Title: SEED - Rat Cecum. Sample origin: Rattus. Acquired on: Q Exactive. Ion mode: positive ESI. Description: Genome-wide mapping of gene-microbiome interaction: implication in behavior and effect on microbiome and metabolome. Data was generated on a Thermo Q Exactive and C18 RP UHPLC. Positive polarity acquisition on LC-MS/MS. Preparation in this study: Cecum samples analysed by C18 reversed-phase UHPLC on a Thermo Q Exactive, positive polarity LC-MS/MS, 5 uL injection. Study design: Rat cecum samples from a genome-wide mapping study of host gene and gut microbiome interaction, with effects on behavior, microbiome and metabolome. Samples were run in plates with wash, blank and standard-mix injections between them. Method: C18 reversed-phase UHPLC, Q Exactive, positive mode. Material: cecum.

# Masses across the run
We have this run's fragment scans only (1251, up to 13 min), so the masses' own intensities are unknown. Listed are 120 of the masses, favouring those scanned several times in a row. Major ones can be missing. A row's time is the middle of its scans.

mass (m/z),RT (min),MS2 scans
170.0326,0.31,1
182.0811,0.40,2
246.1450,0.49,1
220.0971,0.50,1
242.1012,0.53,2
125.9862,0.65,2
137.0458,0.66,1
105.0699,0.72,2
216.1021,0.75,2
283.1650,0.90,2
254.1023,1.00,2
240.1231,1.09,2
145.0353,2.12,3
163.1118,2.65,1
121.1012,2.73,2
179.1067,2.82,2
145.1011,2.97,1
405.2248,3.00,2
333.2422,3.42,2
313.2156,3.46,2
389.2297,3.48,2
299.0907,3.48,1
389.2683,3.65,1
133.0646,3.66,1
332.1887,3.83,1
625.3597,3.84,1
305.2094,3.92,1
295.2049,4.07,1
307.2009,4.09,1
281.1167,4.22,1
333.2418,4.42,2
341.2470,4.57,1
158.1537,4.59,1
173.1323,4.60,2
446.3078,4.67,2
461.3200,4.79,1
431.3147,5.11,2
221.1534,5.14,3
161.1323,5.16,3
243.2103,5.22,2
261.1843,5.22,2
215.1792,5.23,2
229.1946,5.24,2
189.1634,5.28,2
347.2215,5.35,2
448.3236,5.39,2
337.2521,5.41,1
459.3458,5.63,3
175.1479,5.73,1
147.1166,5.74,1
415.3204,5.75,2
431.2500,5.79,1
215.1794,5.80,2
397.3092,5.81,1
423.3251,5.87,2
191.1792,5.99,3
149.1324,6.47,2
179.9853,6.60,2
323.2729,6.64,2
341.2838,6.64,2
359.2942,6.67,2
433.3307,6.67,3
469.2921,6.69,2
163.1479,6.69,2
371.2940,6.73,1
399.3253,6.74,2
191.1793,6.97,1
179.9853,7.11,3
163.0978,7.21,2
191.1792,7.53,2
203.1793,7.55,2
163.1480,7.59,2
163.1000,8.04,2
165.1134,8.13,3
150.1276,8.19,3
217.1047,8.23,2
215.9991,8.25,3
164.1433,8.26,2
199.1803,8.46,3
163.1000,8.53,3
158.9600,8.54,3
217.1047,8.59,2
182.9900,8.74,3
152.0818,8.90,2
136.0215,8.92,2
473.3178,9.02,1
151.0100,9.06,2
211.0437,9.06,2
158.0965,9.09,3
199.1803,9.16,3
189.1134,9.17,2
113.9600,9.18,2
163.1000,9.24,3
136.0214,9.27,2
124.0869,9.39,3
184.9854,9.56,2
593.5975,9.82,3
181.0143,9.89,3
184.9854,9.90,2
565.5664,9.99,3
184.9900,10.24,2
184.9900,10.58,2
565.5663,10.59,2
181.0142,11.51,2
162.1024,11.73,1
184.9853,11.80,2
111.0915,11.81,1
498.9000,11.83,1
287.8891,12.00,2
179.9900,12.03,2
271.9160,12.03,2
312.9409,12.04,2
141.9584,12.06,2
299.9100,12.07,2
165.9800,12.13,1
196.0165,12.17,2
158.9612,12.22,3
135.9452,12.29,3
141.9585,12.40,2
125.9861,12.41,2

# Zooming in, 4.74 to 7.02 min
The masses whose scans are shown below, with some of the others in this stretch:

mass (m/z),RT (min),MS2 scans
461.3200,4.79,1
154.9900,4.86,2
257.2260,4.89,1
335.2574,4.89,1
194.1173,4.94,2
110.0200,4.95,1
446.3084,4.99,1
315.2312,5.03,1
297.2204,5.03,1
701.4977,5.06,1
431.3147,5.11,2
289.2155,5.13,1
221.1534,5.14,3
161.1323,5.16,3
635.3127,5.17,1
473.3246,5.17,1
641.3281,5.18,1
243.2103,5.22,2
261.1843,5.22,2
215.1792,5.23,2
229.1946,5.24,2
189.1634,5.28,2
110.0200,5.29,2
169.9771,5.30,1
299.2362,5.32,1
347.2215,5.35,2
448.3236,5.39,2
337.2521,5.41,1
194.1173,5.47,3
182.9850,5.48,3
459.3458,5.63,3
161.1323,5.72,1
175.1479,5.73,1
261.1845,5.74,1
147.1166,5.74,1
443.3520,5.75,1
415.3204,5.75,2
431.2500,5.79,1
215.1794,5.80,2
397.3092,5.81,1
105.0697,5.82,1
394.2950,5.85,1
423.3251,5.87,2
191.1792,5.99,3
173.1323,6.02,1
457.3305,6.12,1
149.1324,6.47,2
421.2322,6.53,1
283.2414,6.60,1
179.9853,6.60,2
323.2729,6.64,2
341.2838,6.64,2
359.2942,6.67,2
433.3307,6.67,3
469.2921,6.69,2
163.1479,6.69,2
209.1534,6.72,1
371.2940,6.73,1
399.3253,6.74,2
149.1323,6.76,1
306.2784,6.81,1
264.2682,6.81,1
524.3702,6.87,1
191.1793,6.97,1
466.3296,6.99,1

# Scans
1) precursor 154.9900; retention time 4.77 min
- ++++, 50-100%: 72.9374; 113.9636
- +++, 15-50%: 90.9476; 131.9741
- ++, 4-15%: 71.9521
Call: Reads as inorganic or metal-containing ion. (p = 0.80)

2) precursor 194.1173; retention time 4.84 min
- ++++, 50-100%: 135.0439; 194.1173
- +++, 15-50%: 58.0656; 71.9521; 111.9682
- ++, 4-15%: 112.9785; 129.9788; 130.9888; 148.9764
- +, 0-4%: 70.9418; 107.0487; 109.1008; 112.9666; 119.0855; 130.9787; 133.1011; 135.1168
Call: C11H16NO2+; most likely C11H16NO2 as [M]+. No structure assigned. (p = 0.81).
Fragment ions: 58.0656: C3H8N+ (loss of C8H8O2); 107.0487: C7H7O+ (loss of C4H9NO); 133.1011: C10H13+ (loss of CH3NO2); 135.0439: C8H7O2+ (loss of C3H9N); 194.1173: precursor
Candidates for C11H16NO2 [M]+, with the chance of each: (4-carboxyphenyl)methyl-trimethylazanium, C[N+](C)(C)Cc1ccc(C(=O)O)cc1: 0.48; (3-carboxyphenyl)methyl-trimethylazanium, C[N+](C)(C)Cc1cccc(C(=O)O)c1: 0.03; none of these: 0.49

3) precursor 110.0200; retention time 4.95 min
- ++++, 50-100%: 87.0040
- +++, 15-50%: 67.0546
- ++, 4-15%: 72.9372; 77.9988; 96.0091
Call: Reads as inorganic or metal-containing ion. A better scan would help confirm this. (p = 0.90)

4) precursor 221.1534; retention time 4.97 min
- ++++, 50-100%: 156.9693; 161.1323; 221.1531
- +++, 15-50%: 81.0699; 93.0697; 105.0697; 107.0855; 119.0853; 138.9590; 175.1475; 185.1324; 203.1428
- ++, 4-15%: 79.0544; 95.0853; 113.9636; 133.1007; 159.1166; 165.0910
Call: C14H21O2+; most likely C14H20O2 as [M+H]+. No structure assigned. (p = 0.90).
Fragment ions: 79.0544: C6H7+ (loss of C8H14O2); 81.0699: C6H9+ (loss of C8H12O2); 93.0697: C7H9+ (loss of C7H12O2); 95.0853: C7H11+ (loss of C7H10O2); 105.0697: C8H9+ (loss of C6H12O2); 107.0855: C8H11+ (loss of C6H10O2); 119.0853: C9H11+ (loss of C5H10O2); 133.1007: C10H13+ (loss of C4H8O2); 159.1166: C12H15+ (loss of C2H6O2); 161.1323: C12H17+ (loss of C2H4O2); 165.0910: C10H13O2+ (loss of C4H8); 175.1475: C13H19+ (loss of CH2O2); 185.1324: C14H17+ (loss of 2 H2O); 203.1428: C14H19O+ (loss of H2O); 221.1531: precursor
Candidates for C14H20O2 [M+H]+, with the chance of each: C=C1CCCC2(C)CC3OC(=O)CC3CC12: 0.10; none of these: 0.90

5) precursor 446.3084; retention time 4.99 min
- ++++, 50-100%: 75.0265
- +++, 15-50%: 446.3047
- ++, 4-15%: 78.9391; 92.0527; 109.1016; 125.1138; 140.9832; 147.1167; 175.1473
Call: Tentative composition C27H44NO2S+. This ion alone may not settle the call. (p = 0.63).
Fragment ions: 75.0265: C3H7S+; 92.0527: C3H10NS+; 109.1016: C8H13+; 147.1167: C11H15+; 175.1473: C13H19+; 446.3047: precursor

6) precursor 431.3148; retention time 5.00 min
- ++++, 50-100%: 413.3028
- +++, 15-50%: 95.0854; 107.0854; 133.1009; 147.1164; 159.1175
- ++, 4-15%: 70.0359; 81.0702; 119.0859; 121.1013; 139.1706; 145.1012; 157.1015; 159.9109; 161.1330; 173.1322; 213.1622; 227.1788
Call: Ion formula C27H43O4+; adduct and structure open. (p = 1.00). Class: Steroids and steroid derivatives.
Fragment ions: 81.0702: C6H9+; 95.0854: C7H11+; 107.0854: C8H11+; 119.0859: C9H11+; 121.1013: C9H13+; 133.1009: C10H13+; 145.1012: C11H13+; 147.1164: C11H15+; 157.1015: C12H13+; 159.1175: C12H15+; 161.1330: C12H17+; 173.1322: C13H17+; 227.1788: C17H23+
Candidates, with the chance of each: CC(CCCC(C)(O)C(=O)O)C1CCC2C3C(O)CC4CC(O)CCC4(C)C3CC(O)C12C as [M+H-2H2O]+: 0.12; CC(=CCCC(C)C1CCC2C3C(O)CC4CC(O)CCC4(C)C3CC(O)C12C)C(=O)O as [M+H-H2O]+: 0.04; CC(CCC(O)C(C)C(=O)O)C1CCC2C3C(O)CC4CC(O)CCC4(C)C3CC(O)C12C as [M+H-2H2O]+: 0.03; none of these: 0.81

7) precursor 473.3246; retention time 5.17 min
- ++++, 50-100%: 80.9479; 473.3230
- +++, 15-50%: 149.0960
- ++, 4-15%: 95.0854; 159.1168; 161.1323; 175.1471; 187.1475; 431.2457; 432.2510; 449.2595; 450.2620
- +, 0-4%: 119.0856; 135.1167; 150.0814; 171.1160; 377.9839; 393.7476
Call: Ion formula C29H45O5+; adduct and structure open. A better scan would help confirm this.

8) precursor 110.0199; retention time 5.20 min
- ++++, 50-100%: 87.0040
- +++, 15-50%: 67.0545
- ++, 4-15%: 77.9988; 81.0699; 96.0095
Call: Reads as inorganic or metal-containing ion. A better scan would help confirm this. (p = 0.90)

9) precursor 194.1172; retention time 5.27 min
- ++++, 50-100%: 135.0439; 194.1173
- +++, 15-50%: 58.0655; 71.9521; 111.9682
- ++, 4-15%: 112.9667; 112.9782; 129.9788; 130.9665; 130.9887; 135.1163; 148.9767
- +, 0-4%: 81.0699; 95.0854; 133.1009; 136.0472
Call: C11H16NO2+; most likely C11H16NO2 as [M]+. No structure assigned.

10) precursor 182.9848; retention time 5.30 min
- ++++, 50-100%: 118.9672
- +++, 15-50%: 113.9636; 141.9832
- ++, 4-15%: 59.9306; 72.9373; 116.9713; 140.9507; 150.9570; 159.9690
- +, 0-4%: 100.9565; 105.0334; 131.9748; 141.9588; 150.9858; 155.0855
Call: Reads as inorganic or metal-containing ion. (p = 0.80)

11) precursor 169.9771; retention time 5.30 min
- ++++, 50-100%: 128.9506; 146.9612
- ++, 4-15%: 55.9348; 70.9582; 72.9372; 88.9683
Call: Reads as inorganic or metal-containing ion. (p = 0.80)

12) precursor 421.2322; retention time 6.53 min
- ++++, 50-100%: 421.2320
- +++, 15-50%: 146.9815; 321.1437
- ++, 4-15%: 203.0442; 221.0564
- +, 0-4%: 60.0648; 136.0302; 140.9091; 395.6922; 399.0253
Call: C18H39NaO7P+; most likely C18H39O7P as [M+Na]+. No structure assigned. (p = 0.99). Class: Organic phosphoric acids and derivatives.
Fragment ions: 146.9815: C2H5NaO4P+; 203.0442: C6H13NaO4P+; 321.1437: C12H27NaO6P+ (loss of C6H12O); 421.2320: precursor
Candidates for C18H39O7P [M+Na]+, with the chance of each: Tri(butoxyethyl)phosphate, CCCCOCCOP(=O)(OCCOCCCC)OCCOCCCC: 0.17; none of these: 0.83

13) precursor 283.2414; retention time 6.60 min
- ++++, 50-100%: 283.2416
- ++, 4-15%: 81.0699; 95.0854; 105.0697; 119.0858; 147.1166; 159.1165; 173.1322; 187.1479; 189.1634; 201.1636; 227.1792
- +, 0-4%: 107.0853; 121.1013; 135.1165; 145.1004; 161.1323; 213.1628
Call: Ion formula C21H31+; adduct and structure open. (p = 0.95).
Fragment ions: 81.0699: C6H9+; 95.0854: C7H11+ (loss of C14H20); 105.0697: C8H9+ (loss of C13H22); 107.0853: C8H11+ (loss of C13H20); 119.0858: C9H11+ (loss of C12H20); 121.1013: C9H13+ (loss of C12H18); 135.1165: C10H15+ (loss of C11H16); 145.1004: C11H13+ (loss of C10H18); 147.1166: C11H15+ (loss of C10H16); 159.1165: C12H15+ (loss of C9H16); 161.1323: C12H17+ (loss of C9H14); 173.1322: C13H17+ (loss of C8H14); 187.1479: C14H19+ (loss of C7H12); 189.1634: C14H21+ (loss of C7H10); 201.1636: C15H21+ (loss of C6H10); 213.1628: C16H21+ (loss of C5H10); 227.1792: C17H23+ (loss of C4H8); 283.2416: precursor
Candidates for C21H34O2 [M+H-2H2O]+, with the chance of each: C=CC1CCC2C3C(O)CC4CC(O)CCC4(C)C3CCC12C: 0.16; C=CC1CCC2C3CCC4CC(O)CCC4(C)C3CC(O)C12C: 0.09; none of these: 0.75

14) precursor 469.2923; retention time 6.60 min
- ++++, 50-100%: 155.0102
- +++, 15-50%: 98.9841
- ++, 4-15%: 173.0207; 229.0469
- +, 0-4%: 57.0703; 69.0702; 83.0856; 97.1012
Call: [M+H]+ of LPG O-16:1, C22H45O8P. (p = 0.93).
Fragment ions: 98.9841: H4O4P+; 155.0102: C3H8O5P+; 173.0207: C3H10O6P+; 229.0469: C6H14O7P+

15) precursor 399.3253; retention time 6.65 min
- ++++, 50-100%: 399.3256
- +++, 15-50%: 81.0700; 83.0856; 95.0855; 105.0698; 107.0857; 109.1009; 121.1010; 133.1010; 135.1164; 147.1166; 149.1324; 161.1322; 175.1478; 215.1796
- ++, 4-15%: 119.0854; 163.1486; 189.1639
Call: Ion formula C27H43O2+; adduct and structure open. (p = 1.00). Class: Steroids and steroid derivatives.
Fragment ions: 81.0700: C6H9+; 83.0856: C6H11+; 95.0855: C7H11+; 105.0698: C8H9+; 107.0857: C8H11+; 109.1009: C8H13+; 119.0854: C9H11+; 121.1010: C9H13+; 133.1010: C10H13+; 135.1164: C10H15+; 147.1166: C11H15+; 149.1324: C11H17+; 161.1322: C12H17+; 163.1486: C12H19+; 175.1478: C13H19+; 189.1639: C14H21+; 215.1796: C16H23+ (loss of C11H20O2); 399.3256: precursor

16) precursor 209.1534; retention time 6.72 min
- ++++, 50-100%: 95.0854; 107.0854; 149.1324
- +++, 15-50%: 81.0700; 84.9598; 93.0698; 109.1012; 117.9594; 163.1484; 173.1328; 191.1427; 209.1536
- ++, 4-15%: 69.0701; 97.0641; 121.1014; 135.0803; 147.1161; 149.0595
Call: Ion formula C13H21O2+; adduct and structure open. (p = 1.00).
Fragment ions: 69.0701: C5H9+ (loss of C8H12O2); 81.0700: C6H9+ (loss of C7H12O2); 93.0698: C7H9+ (loss of C6H12O2); 95.0854: C7H11+ (loss of C6H10O2); 97.0641: C6H9O+ (loss of C7H12O); 107.0854: C8H11+ (loss of C5H10O2); 109.1012: C8H13+ (loss of C5H8O2); 121.1014: C9H13+ (loss of C4H8O2); 135.0803: C9H11O+ (loss of C4H10O); 147.1161: C11H15+ (loss of C2H6O2); 149.1324: C11H17+ (loss of C2H4O2); 163.1484: C12H19+ (loss of CH2O2); 173.1328: C13H17+ (loss of 2 H2O); 191.1427: C13H19O+ (loss of H2O); 209.1536: precursor

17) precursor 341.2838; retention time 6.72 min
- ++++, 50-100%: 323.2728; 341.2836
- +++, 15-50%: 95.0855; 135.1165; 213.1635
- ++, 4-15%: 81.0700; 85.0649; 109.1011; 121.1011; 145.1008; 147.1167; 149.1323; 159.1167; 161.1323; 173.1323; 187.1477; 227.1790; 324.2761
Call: Ion formula C24H37O+; adduct and structure open. (p = 1.00). Class: Steroids and steroid derivatives.
Fragment ions: 81.0700: C6H9+; 85.0649: C5H9O+; 95.0855: C7H11+; 109.1011: C8H13+; 121.1011: C9H13+; 135.1165: C10H15+; 145.1008: C11H13+ (loss of C13H24O); 147.1167: C11H15+ (loss of C13H22O); 149.1323: C11H17+ (loss of C13H20O); 159.1167: C12H15+ (loss of C12H22O); 161.1323: C12H17+ (loss of C12H20O); 173.1323: C13H17+ (loss of C11H20O); 187.1477: C14H19+ (loss of C10H18O); 213.1635: C16H21+ (loss of C8H16O); 227.1790: C17H23+ (loss of C7H14O); 323.2728: C24H35+ (loss of H2O); 341.2836: precursor
Candidates, with the chance of each: CC(CCC=O)C1CCC2C3CCC4CC(O)CCC4(C)C3=CCC12C as [M+H-H2O]+: 0.04; CC(=O)CCCC1CCC2C3CC=C4CC(O)CCC4(C)C3CCC12C as [M+H-H2O]+: 0.03; Lithocholic acid, CC(CCC(=O)O)C1CCC2C3CCC4CC(O)CCC4(C)C3CCC12C as [M+H-2H2O]+: 0.03; none of these: 0.90

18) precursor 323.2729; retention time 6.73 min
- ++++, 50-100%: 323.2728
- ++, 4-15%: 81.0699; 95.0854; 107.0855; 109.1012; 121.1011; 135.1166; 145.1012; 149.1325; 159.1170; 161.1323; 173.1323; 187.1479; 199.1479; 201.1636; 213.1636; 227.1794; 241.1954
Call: Ion formula C24H35+; adduct and structure open. (p = 0.94).
Fragment ions: 81.0699: C6H9+; 95.0854: C7H11+; 107.0855: C8H11+; 109.1012: C8H13+; 121.1011: C9H13+; 135.1166: C10H15+ (loss of C14H20); 145.1012: C11H13+ (loss of C13H22); 149.1325: C11H17+ (loss of C13H18); 159.1170: C12H15+ (loss of C12H20); 161.1323: C12H17+ (loss of C12H18); 173.1323: C13H17+ (loss of C11H18); 187.1479: C14H19+ (loss of C10H16); 199.1479: C15H19+ (loss of C9H16); 201.1636: C15H21+ (loss of C9H14); 213.1636: C16H21+ (loss of C8H14); 227.1794: C17H23+ (loss of C7H12); 241.1954: C18H25+ (loss of C6H10); 323.2728: precursor

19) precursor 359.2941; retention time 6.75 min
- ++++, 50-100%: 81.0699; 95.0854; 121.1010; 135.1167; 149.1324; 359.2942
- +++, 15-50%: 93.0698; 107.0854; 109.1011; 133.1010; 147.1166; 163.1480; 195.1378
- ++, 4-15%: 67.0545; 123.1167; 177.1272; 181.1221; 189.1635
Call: C24H40O3, seen as [M+H-H2O]+. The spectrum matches Lithocholic acid, OC1CCC2(C)C(CCC3C2CCC2(C)C(C(C)CCC(=O)O)CCC32)C1 (MSI level 2). (Steroids and steroid derivatives).
Fragment ions: 67.0545: C5H7+; 81.0699: C6H9+; 93.0698: C7H9+; 95.0854: C7H11+; 107.0854: C8H11+; 109.1011: C8H13+; 121.1010: C9H13+; 123.1167: C9H15+; 133.1010: C10H13+; 135.1167: C10H15+; 147.1166: C11H15+; 149.1324: C11H17+; 163.1480: C12H19+ (loss of C12H20O2); 177.1272: C12H17O+ (loss of C12H22O); 181.1221: C11H17O2+ (loss of C13H22); 189.1635: C14H21+ (loss of C10H18O2); 195.1378: C12H19O2+ (loss of C12H20); 359.2942: precursor

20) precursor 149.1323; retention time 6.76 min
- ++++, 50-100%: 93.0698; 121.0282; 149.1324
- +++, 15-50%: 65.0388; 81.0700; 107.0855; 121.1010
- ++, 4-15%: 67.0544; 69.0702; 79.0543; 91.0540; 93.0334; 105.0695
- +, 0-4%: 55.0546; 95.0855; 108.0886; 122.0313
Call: Ion formula C11H17+; adduct and structure open. (p = 1.00).
Fragment ions: 55.0546: C4H7+ (loss of C7H10); 65.0388: C5H5+ (loss of C6H12); 67.0544: C5H7+ (loss of C6H10); 69.0702: C5H9+ (loss of C6H8); 79.0543: C6H7+ (loss of C5H10); 81.0700: C6H9+ (loss of C5H8); 91.0540: C7H7+ (loss of C4H10); 93.0698: C7H9+ (loss of C4H8); 95.0855: C7H11+ (loss of C4H6); 105.0695: C8H9+ (loss of C3H8); 107.0855: C8H11+ (loss of C3H6); 121.1010: C9H13+ (loss of C2H4); 149.1324: precursor

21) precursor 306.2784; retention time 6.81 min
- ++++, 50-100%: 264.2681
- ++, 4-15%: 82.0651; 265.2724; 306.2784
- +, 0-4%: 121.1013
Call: Tentative composition C20H36NO+. (p = 0.74).
Fragment ions: 82.0651: C5H8N+; 264.2681: C18H34N+ (loss of C2H2O); 306.2784: precursor

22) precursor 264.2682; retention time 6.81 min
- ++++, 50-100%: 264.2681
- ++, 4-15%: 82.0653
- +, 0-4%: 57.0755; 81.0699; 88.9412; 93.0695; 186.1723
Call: Ion formula C18H34N+; adduct and structure open. (p = 0.94).
Fragment ions: 81.0699: C6H9+ (loss of C12H25N); 82.0653: C5H8N+ (loss of C13H26); 93.0695: C7H9+ (loss of C11H25N); 264.2681: precursor
Candidates for C18H33N [M+H]+, with the chance of each: 5-[(E)-dec-2-enyl]-1,2,3,5,6,7,8,8a-octahydroindolizine, CCCCCCCC=CCC1CCCC2CCCN12: 0.17; 2-methyl-10-propyl-12-azabicyclo[9.4.0]pentadec-1(11)-ene, CCCC1CCCCCCCC(C)C2=C1NCCC2: 0.04; 5-methyl-4-[(Z)-tridec-5-enyl]-3,4-dihydro-2H-pyrrole, CCCCCCCC=CCCCCC1CCN=C1C: 0.04; none of these: 0.75

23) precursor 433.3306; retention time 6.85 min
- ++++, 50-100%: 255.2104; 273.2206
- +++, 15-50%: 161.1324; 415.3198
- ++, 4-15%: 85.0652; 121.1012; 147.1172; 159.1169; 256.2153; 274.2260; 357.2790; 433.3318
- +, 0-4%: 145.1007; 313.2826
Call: Ion formula C27H45O4+; adduct and structure open. (p = 1.00).
Fragment ions: 85.0652: C5H9O+; 121.1012: C9H13+; 147.1172: C11H15+; 159.1169: C12H15+; 161.1324: C12H17+; 255.2104: C19H27+ (loss of C8H18O4); 273.2206: C19H29O+ (loss of C8H16O3); 357.2790: C24H37O2+ (loss of C3H8O2); 415.3198: C27H43O3+ (loss of H2O); 433.3318: precursor

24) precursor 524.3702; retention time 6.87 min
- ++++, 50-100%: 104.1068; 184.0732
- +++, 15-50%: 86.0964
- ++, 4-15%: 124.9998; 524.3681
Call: Lipid: LPC 18:0 (C26H54NO7P, [M+H]+).
Fragment ions: 86.0964: C5H12N+; 104.1068: C5H14NO+; 124.9998: C2H6O4P+; 184.0732: C5H15NO4P+; 524.3681: precursor

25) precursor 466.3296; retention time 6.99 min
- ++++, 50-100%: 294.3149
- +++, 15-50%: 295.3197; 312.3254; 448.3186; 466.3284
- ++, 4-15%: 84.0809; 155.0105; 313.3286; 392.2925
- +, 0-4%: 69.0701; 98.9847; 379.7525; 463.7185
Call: C23H49NO6P+; most likely C23H48NO6P as [M+H]+. No structure assigned. (p = 0.97). Class: Glycerophospholipids.
Fragment ions: 84.0809: C5H10N+; 155.0105: C3H8O5P+; 294.3149: C20H40N+ (loss of C3H9O6P); 312.3254: C20H42NO+ (loss of C3H7O5P); 392.2925: C20H43NO4P+ (loss of C3H6O2); 448.3186: C23H47NO5P+ (loss of H2O); 466.3284: precursor
Candidates for C23H48NO6P [M+H]+, with the chance of each: CCCCCCCCC=CCCCCCCCCNCCOP(=O)(O)OCC(O)CO (in silico): 0.09; none of these: 0.91

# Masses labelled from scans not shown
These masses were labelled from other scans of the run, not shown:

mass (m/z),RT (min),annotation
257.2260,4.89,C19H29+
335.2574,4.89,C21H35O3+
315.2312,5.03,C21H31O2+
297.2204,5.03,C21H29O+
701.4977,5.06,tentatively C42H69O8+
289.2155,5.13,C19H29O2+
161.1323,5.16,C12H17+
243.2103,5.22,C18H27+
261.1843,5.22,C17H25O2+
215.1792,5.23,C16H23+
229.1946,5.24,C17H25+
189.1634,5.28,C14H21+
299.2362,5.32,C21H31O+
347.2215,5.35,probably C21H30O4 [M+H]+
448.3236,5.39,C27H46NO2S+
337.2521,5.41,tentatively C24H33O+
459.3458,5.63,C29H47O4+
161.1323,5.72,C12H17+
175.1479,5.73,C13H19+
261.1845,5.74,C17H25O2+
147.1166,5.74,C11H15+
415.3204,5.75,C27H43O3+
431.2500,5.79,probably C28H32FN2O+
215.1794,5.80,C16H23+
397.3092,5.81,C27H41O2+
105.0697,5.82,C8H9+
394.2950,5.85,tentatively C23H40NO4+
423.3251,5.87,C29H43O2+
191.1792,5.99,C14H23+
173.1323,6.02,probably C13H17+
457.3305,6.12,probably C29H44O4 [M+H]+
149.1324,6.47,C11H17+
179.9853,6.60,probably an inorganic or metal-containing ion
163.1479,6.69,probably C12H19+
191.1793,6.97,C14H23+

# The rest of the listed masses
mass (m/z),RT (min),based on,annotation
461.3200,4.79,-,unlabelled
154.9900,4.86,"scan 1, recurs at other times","probably an inorganic or metal-containing ion (perhaps background, or a peak's tail)"
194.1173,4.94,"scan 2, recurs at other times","probably C11H16NO2 [M]+ (perhaps background, or a peak's tail)"
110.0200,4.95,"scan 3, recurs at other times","probably an inorganic or metal-containing ion (perhaps background, or a peak's tail)"
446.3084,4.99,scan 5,tentatively C27H44NO2S+
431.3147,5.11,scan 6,C27H43O4+
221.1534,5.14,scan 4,probably C14H20O2 [M+H]+
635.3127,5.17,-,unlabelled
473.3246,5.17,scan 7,probably C29H45O5+
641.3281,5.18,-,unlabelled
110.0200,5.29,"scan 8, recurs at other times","probably an inorganic or metal-containing ion (perhaps background, or a peak's tail)"
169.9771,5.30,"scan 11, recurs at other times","probably an inorganic or metal-containing ion (perhaps background, or a peak's tail)"
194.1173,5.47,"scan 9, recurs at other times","probably C11H16NO2 [M]+ (perhaps background, or a peak's tail)"
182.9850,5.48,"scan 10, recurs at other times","probably an inorganic or metal-containing ion (perhaps background, or a peak's tail)"
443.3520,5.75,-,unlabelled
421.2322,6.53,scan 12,probably C18H39O7P [M+Na]+
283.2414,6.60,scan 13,C21H31+
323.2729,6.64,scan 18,C24H35+
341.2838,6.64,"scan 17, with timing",probably [M+H-2H2O]+ of the molecule that gives 359.2942 (putatively Lithocholic acid)
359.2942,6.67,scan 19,"putatively Lithocholic acid, C24H40O3 [M+H-H2O]+"
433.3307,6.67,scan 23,C27H45O4+
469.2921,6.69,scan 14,"LPG O-16:1, C22H45O8P [M+H]+"
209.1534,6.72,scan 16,C13H21O2+
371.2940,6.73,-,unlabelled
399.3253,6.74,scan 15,C27H43O2+
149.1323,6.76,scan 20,C11H17+
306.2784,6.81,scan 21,tentatively C20H36NO+
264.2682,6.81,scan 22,C18H34N+
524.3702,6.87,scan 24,"LPC 18:0, C26H54NO7P [M+H]+"
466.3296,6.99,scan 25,probably C23H48NO6P [M+H]+

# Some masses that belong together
- At 6.67 min, 2 masses probably come from one molecule, putatively Lithocholic acid (C24H40O3): 359.2942 [M+H-H2O]+ and 341.2838 [M+H-2H2O]+.